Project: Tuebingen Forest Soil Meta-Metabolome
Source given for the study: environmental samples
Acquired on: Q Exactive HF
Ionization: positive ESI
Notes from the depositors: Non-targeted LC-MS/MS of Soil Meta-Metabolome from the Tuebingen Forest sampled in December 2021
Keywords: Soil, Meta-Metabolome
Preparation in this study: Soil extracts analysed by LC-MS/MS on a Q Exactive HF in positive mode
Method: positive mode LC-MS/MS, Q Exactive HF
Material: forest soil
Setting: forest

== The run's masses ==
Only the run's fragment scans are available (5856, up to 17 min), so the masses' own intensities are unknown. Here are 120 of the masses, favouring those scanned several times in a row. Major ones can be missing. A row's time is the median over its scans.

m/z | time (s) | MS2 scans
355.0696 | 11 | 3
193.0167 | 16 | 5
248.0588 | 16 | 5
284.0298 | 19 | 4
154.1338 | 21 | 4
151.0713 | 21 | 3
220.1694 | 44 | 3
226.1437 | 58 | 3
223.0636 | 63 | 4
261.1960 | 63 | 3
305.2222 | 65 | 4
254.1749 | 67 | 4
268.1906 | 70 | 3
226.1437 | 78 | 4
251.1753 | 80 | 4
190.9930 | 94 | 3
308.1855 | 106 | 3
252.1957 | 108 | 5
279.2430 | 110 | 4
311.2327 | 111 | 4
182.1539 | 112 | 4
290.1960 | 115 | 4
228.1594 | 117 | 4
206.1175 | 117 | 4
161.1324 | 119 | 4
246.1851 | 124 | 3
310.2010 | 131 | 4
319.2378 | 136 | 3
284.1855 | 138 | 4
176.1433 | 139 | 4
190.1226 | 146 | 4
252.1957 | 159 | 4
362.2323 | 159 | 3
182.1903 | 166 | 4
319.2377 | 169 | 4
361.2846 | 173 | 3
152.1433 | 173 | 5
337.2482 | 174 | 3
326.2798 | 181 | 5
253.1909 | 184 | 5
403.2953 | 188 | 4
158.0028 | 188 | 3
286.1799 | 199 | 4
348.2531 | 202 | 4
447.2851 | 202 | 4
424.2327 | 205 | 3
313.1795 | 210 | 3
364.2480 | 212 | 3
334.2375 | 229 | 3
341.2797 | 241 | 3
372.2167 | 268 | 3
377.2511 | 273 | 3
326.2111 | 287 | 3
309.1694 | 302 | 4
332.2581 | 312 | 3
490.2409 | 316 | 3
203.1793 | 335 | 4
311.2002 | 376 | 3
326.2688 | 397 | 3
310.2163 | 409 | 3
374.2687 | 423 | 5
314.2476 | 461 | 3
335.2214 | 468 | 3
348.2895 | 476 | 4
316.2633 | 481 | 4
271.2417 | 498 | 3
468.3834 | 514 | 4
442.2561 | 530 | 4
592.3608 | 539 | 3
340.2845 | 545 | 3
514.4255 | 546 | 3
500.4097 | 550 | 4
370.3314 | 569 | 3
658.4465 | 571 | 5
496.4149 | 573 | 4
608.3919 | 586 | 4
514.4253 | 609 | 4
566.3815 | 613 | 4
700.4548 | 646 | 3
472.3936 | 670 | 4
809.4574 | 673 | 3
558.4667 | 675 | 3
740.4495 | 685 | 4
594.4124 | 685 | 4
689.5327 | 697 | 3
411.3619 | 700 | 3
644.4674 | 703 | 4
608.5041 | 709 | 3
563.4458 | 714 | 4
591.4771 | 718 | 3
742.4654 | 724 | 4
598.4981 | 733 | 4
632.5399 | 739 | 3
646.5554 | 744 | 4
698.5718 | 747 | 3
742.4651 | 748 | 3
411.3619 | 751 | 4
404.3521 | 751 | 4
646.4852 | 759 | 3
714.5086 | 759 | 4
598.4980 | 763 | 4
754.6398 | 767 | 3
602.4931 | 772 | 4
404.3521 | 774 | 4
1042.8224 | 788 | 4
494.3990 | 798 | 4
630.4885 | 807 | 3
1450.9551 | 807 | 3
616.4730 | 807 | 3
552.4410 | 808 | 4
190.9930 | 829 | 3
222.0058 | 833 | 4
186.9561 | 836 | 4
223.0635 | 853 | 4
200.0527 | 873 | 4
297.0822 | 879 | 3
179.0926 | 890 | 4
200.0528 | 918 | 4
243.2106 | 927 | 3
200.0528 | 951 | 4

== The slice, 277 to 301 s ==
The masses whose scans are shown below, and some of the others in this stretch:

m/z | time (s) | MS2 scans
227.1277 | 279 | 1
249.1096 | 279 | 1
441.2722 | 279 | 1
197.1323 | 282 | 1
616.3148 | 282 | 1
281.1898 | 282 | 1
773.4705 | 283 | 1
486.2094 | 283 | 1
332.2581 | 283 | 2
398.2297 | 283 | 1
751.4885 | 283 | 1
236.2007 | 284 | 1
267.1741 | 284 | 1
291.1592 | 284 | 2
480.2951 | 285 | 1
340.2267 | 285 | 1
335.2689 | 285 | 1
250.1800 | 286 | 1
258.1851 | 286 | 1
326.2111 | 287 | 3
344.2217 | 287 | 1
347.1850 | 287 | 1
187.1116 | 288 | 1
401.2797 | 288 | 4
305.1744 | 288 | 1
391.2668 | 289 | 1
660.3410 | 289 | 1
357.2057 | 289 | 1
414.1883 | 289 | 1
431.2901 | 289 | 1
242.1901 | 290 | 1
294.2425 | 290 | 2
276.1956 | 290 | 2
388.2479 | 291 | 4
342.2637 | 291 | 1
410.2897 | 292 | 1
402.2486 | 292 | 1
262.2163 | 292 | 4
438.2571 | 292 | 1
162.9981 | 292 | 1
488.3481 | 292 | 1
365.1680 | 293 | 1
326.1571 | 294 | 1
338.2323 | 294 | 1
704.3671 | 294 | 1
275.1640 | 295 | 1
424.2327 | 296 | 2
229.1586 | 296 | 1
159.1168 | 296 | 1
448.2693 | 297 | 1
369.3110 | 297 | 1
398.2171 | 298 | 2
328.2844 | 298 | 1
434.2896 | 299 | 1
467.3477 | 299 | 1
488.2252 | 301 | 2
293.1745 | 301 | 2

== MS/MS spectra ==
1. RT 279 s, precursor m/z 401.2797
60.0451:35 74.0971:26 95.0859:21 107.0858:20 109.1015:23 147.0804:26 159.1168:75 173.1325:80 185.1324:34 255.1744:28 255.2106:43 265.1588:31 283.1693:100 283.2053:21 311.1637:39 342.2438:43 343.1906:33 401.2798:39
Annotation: Tentative composition C24H37N2O3+. This ion alone may not settle the call. Estimated probability 0.74.
Fragment ions:
- 60.0451 C2H6NO+
- 74.0971 C4H12N+
- 95.0859 C7H11+
- 107.0858 C8H11+
- 109.1015 C8H13+
- 147.0804 C10H11O+
- 255.1744 C18H23O+
- 255.2106 C19H27+
- 283.1693 C19H23O2+
- 283.2053 C20H27O+
- 342.2438 C22H32NO2+
- 401.2798 precursor

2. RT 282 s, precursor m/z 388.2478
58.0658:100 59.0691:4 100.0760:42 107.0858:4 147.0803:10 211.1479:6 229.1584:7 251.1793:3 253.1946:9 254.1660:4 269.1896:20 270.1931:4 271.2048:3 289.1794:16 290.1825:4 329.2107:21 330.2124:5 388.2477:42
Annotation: Tentative composition C23H34NO4+. A better scan would help confirm this. Estimated probability 0.80.
Fragment ions:
- 58.0658 C3H8N+
- 100.0760 C5H10NO+
- 107.0858 C8H11+
- 147.0803 C10H11O+
- 211.1479 C16H19+
- 229.1584 C16H21O+
- 253.1946 C19H25+
- 269.1896 C19H25O+
- 289.1794 C18H25O3+
- 329.2107 C21H29O3+
- 388.2477 precursor

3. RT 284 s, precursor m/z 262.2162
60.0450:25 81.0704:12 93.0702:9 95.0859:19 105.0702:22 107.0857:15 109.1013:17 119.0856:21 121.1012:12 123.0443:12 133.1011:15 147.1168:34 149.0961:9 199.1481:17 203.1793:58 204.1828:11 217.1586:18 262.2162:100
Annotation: Composition C17H28NO+; not identified further. Estimated probability 0.99.
Fragment ions:
- 60.0450 C2H6NO+
- 81.0704 C6H9+
- 93.0702 C7H9+
- 95.0859 C7H11+
- 105.0702 C8H9+
- 107.0857 C8H11+
- 109.1013 C8H13+
- 119.0856 C9H11+
- 149.0961 C10H13O+
- 199.1481 C15H19+
- 203.1793 C15H23+
- 217.1586 C15H21O+
- 262.2162 precursor

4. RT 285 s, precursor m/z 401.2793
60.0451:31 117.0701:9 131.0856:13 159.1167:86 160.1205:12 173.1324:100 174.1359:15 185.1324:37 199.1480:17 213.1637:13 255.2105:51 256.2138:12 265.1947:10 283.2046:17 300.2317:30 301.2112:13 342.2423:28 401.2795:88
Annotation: Tentative composition C24H37N2O3+. Estimated probability 0.58.
Chance of each structure for C24H33NO3 [M+NH4]+:
- CC(C)c1ccc2c(c1)CCC1C(C)(CNC(=O)C=CC(=O)O)CCCC21C 20%
- none of these 80%
Fragment ions:
- 60.0451 C2H6NO+
- 117.0701 C9H9+
- 199.1480 C15H19+
- 213.1637 C16H21+
- 255.2105 C19H27+
- 265.1947 C20H25+
- 300.2317 C20H30NO+
- 342.2423 C22H32NO2+
- 401.2795 precursor

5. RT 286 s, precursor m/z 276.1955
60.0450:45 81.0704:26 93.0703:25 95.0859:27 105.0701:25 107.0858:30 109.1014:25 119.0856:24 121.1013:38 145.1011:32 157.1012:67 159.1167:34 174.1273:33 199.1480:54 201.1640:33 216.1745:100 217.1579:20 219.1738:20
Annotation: Composition C17H26NO2+; not identified further. Estimated probability 0.90.
Fragment ions:
- 60.0450 C2H6NO+
- 81.0704 C6H9+
- 93.0703 C7H9+
- 95.0859 C7H11+
- 105.0701 C8H9+
- 107.0858 C8H11+
- 109.1014 C8H13+
- 119.0856 C9H11+
- 174.1273 C12H16N+
- 199.1480 C15H19+
- 201.1640 C15H21+
- 216.1745 C15H22N+
- 217.1579 C15H21O+
- 219.1738 C15H23O+

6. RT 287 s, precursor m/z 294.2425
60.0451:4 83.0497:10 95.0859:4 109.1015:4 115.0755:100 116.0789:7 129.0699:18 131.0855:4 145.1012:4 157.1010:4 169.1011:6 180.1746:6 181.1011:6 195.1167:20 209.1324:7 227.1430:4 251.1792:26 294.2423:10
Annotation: Tentative composition C18H32NO2+. Estimated probability 0.65.
Fragment ions:
- 60.0451 C2H6NO+
- 83.0497 C5H7O+
- 115.0755 C6H11O2+
- 129.0699 C10H9+
- 180.1746 C12H22N+
- 294.2423 precursor

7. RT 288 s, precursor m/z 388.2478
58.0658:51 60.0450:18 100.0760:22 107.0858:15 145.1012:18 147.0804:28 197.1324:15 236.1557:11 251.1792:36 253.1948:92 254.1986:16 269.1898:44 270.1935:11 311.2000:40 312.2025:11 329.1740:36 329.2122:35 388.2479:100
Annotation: Tentative composition C23H34NO4+. A better scan would help confirm this. Estimated probability 0.79.
Fragment ions:
- 58.0658 C3H8N+
- 60.0450 C2H6NO+
- 100.0760 C5H10NO+
- 107.0858 C8H11+
- 147.0804 C10H11O+
- 197.1324 C15H17+
- 236.1557 C18H20+•
- 251.1792 C19H23+
- 253.1948 C19H25+
- 269.1898 C19H25O+
- 311.2000 C21H27O2+
- 329.2122 C21H29O3+
- 388.2479 precursor

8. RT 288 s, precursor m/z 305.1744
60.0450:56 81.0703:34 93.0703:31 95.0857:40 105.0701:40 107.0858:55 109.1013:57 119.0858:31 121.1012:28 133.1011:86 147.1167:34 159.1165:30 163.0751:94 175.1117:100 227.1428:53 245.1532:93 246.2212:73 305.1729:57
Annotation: Precursor loses C2H4O2 to 245.1532. By mass alone: 119.0858 C9H11+, 109.1013 C8H13+, 107.0858 C8H11+, 105.0701 C8H9+, 95.0857 C7H11+, 93.0703 C7H9+, 81.0703 C6H9+.

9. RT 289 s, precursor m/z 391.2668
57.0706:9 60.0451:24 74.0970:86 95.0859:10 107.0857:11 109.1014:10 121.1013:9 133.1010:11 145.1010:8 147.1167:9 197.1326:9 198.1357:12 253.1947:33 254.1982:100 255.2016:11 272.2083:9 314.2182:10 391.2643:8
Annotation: Tentative composition C23H36NO4+. The selected precursor is its M+1 isotope peak. Estimated probability 0.84.

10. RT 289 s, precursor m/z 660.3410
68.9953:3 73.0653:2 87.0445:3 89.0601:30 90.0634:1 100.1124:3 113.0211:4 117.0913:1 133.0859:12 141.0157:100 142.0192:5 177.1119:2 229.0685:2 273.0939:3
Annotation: By mass alone: 89.0601 C4H9O2+. Often a marker: 89.0601 (polyethylene glycol unit); isomers are possible. Tentative formulas, best first: C26H55NNaO16+, score 0.32.

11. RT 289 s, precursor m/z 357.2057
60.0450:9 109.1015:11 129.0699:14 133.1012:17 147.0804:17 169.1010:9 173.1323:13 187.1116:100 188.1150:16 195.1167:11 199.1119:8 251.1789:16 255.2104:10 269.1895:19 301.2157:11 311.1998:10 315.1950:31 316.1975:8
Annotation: Composition C22H29O4+; not identified further. Estimated probability 0.96.
Fragment ions:
- 109.1015 C8H13+
- 129.0699 C10H9+
- 147.0804 C10H11O+
- 169.1010 C13H13+
- 187.1116 C13H15O+
- 195.1167 C15H15+
- 199.1119 C14H15O+
- 251.1789 C19H23+
- 255.2104 C19H27+
- 269.1895 C19H25O+
- 301.2157 C20H29O2+
- 315.1950 C20H27O3+

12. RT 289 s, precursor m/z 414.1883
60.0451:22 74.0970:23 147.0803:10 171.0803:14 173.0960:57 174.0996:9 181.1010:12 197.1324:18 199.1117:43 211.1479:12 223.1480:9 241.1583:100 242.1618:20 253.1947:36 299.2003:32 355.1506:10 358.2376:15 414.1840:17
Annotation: By mass alone: 171.0803 C12H11O+, 147.0803 C10H11O+, 74.0970 C4H12N+.

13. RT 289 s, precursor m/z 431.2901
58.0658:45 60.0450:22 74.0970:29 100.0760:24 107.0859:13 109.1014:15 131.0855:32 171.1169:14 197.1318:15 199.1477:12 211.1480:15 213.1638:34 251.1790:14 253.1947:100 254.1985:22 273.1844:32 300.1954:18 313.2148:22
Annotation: Tentative composition C25H39N2O4+. This ion alone may not settle the call. Estimated probability 0.69.
Fragment ions:
- 58.0658 C3H8N+
- 60.0450 C2H6NO+
- 74.0970 C4H12N+
- 100.0760 C5H10NO+
- 107.0859 C8H11+
- 109.1014 C8H13+
- 197.1318 C15H17+
- 199.1477 C15H19+
- 211.1480 C16H19+
- 213.1638 C16H21+
- 251.1790 C19H23+
- 253.1947 C19H25+
- 273.1844 C18H25O2+
- 300.1954 C19H26NO2+

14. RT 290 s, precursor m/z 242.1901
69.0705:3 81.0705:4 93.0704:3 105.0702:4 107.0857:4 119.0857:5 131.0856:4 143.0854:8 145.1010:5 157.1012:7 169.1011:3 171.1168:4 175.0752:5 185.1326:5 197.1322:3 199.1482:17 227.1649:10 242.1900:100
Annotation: Tentative composition C17H24N+. Estimated probability 0.84.
Fragment ions:
- 69.0705 C5H9+
- 81.0705 C6H9+
- 93.0704 C7H9+
- 105.0702 C8H9+
- 107.0857 C8H11+
- 119.0857 C9H11+
- 143.0854 C11H11+
- 169.1011 C13H13+
- 197.1322 C15H17+
- 199.1482 C15H19+
- 242.1900 precursor

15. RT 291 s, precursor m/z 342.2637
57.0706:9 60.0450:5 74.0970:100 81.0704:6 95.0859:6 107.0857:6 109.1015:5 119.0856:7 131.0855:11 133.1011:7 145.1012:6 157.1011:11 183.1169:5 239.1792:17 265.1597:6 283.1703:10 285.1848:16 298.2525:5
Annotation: Tentative composition C19H36NO4+. Estimated probability 0.65.
Fragment ions:
- 57.0706 C4H9+
- 81.0704 C6H9+
- 95.0859 C7H11+
- 107.0857 C8H11+
- 109.1015 C8H13+
- 119.0856 C9H11+
- 183.1169 C14H15+
- 239.1792 C18H23+

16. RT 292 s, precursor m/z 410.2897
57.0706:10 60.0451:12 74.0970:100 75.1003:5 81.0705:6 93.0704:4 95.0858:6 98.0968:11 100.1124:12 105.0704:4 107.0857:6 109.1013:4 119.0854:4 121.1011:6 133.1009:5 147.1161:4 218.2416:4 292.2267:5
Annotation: Tentative composition C23H40NO5+. Estimated probability 0.84.
Fragment ions:
- 57.0706 C4H9+
- 60.0451 C2H6NO+
- 74.0970 C4H12N+
- 81.0705 C6H9+
- 93.0704 C7H9+
- 95.0858 C7H11+
- 98.0968 C6H12N+
- 100.1124 C6H14N+
- 105.0704 C8H9+
- 107.0857 C8H11+
- 109.1013 C8H13+
- 292.2267 C18H30NO2+

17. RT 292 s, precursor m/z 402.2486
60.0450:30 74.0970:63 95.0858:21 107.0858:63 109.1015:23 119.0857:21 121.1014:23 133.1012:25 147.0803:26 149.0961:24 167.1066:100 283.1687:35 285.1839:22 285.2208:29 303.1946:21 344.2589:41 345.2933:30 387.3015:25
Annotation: Tentative composition C20H36NO7+. A better scan would help confirm this. Estimated probability 0.81.
Fragment ions:
- 95.0858 C7H11+
- 107.0858 C8H11+
- 109.1015 C8H13+
- 119.0857 C9H11+
- 147.0803 C10H11O+
- 149.0961 C10H13O+
- 167.1066 C10H15O2+
- 283.1687 C19H23O2+

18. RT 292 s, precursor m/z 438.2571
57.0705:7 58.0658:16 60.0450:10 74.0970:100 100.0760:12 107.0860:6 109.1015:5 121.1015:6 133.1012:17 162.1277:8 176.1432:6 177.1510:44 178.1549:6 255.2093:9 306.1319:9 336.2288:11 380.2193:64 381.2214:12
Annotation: By mass alone: 162.1277 C11H16N+, 109.1015 C8H13+, 107.0860 C8H11+, 100.0760 C5H10NO+.

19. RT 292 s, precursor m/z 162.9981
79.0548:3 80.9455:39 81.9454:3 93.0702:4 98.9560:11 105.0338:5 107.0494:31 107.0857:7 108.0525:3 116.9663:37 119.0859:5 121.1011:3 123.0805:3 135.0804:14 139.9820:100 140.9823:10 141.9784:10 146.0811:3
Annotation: Likely inorganic or metal-containing ion. Estimated probability 0.80.

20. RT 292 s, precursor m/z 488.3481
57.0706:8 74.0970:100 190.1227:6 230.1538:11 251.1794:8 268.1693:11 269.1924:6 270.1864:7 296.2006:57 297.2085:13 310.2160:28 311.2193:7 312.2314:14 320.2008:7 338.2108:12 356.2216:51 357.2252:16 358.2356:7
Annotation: Tentative composition C28H46N3O4+. Estimated probability 0.58.
Fragment ions:
- 57.0706 C4H9+
- 74.0970 C4H12N+
- 190.1227 C12H16NO+
- 230.1538 C15H20NO+
- 251.1794 C19H23+
- 268.1693 C18H22NO+
- 270.1864 C18H24NO+
- 296.2006 C20H26NO+
- 297.2085 C20H27NO+•
- 310.2160 C21H28NO+
- 356.2216 C22H30NO3+

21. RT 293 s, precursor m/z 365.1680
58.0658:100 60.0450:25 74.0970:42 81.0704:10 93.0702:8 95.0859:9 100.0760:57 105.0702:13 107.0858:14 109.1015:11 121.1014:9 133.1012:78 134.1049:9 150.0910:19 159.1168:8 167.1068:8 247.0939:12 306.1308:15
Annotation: By mass alone: 167.1068 C10H15O2+, 150.0910 C9H12NO+, 109.1015 C8H13+, 107.0858 C8H11+, 105.0702 C8H9+, 100.0760 C5H10NO+, 95.0859 C7H11+, 93.0702 C7H9+, 81.0704 C6H9+.

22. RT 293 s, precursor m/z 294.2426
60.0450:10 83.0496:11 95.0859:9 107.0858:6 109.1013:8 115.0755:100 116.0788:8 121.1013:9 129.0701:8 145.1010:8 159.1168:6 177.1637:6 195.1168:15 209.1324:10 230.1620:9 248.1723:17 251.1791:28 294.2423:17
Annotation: Tentative composition C18H32NO2+. Estimated probability 0.65.
Fragment ions:
- 60.0450 C2H6NO+
- 83.0496 C5H7O+
- 95.0859 C7H11+
- 107.0858 C8H11+
- 109.1013 C8H13+
- 115.0755 C6H11O2+
- 129.0701 C10H9+
- 177.1637 C13H21+
- 294.2423 precursor

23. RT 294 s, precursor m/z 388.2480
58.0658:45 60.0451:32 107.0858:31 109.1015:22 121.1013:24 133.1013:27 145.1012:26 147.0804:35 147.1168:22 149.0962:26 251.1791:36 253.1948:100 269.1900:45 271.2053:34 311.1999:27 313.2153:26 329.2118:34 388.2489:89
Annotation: Tentative composition C23H34NO4+. Estimated probability 0.82.
Fragment ions:
- 58.0658 C3H8N+
- 60.0451 C2H6NO+
- 107.0858 C8H11+
- 109.1015 C8H13+
- 147.0804 C10H11O+
- 149.0962 C10H13O+
- 251.1791 C19H23+
- 253.1948 C19H25+
- 269.1900 C19H25O+
- 271.2053 C19H27O+
- 329.2118 C21H29O3+
- 388.2489 precursor

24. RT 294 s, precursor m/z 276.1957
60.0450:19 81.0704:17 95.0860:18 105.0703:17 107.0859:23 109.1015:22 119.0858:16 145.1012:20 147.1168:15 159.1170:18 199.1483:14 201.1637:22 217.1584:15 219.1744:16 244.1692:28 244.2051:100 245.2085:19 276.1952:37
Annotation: Composition C17H26NO2+; not identified further. Estimated probability 0.94.
Fragment ions:
- 60.0450 C2H6NO+
- 81.0704 C6H9+
- 95.0860 C7H11+
- 105.0703 C8H9+
- 107.0859 C8H11+
- 109.1015 C8H13+
- 119.0858 C9H11+
- 199.1483 C15H19+
- 201.1637 C15H21+
- 217.1584 C15H21O+
- 219.1744 C15H23O+
- 244.1692 C16H22NO+
- 276.1952 precursor

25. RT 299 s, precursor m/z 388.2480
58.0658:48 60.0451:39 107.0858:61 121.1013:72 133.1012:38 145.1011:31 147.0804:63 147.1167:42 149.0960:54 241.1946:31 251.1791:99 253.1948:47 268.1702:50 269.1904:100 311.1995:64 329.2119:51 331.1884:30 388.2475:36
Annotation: Tentative composition C23H34NO4+. Estimated probability 0.82.
Fragment ions:
- 58.0658 C3H8N+
- 60.0451 C2H6NO+
- 107.0858 C8H11+
- 147.0804 C10H11O+
- 149.0960 C10H13O+
- 241.1946 C18H25+
- 251.1791 C19H23+
- 253.1948 C19H25+
- 268.1702 C18H22NO+
- 269.1904 C19H25O+
- 329.2119 C21H29O3+
- 388.2475 precursor

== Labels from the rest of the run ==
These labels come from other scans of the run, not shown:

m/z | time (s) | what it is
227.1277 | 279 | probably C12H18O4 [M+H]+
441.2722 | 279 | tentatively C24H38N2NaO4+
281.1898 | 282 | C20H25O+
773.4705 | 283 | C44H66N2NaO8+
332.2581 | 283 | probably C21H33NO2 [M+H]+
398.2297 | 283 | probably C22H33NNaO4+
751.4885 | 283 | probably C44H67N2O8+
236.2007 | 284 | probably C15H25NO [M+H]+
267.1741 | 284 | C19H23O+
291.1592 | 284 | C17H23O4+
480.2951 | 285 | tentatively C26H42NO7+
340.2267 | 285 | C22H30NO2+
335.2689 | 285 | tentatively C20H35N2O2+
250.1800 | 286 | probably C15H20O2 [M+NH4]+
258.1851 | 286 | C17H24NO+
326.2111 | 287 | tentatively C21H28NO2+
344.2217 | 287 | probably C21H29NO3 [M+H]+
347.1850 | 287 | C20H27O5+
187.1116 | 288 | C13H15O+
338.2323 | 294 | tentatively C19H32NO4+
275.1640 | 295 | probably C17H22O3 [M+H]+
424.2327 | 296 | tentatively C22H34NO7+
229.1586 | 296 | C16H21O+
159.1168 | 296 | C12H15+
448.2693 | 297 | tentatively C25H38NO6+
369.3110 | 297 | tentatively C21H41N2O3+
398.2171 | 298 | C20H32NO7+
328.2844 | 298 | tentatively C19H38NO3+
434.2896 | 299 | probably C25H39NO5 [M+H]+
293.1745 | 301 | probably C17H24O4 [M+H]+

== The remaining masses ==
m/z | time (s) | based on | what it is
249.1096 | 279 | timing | probably [M+Na]+ of the molecule that gives 227.1277 (C12H18O4)
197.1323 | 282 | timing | probably [M+H-2H2O]+ of the molecule that gives 250.1800 (C15H20O2)
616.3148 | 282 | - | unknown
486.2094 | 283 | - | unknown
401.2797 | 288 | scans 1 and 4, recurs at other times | tentatively C24H37N2O3+ (perhaps background, or a peak's tail)
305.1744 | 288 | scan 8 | unknown
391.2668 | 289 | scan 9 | perhaps an isotope peak of C23H36NO4+
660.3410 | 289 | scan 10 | unknown
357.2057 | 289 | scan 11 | C22H29O4+
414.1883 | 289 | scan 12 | unknown
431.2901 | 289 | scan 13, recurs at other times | tentatively C25H39N2O4+ (perhaps background, or a peak's tail)
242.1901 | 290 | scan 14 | tentatively C17H24N+
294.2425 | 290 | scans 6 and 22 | tentatively C18H32NO2+
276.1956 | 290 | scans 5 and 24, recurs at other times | C17H26NO2+ (perhaps background, or a peak's tail)
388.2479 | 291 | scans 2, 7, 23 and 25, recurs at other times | tentatively C23H34NO4+ (perhaps background, or a peak's tail)
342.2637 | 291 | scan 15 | tentatively C19H36NO4+
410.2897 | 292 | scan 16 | tentatively C23H40NO5+
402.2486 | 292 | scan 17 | tentatively C20H36NO7+
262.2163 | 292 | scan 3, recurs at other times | C17H28NO+ (perhaps background, or a peak's tail)
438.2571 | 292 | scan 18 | unknown
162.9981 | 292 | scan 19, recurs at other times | probably an inorganic or metal-containing ion (perhaps background, or a peak's tail)
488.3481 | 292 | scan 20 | tentatively C28H46N3O4+
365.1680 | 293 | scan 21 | unknown
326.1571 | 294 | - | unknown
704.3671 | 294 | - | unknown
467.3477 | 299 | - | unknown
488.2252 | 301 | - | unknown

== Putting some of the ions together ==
- At 279 s, 2 masses probably come from one molecule, C12H18O4: 227.1277 [M+H]+ and 249.1096 [M+Na]+.
- At 286 s, 2 masses probably come from one molecule, C15H20O2: 250.1800 [M+NH4]+ and 197.1323 [M+H-2H2O]+.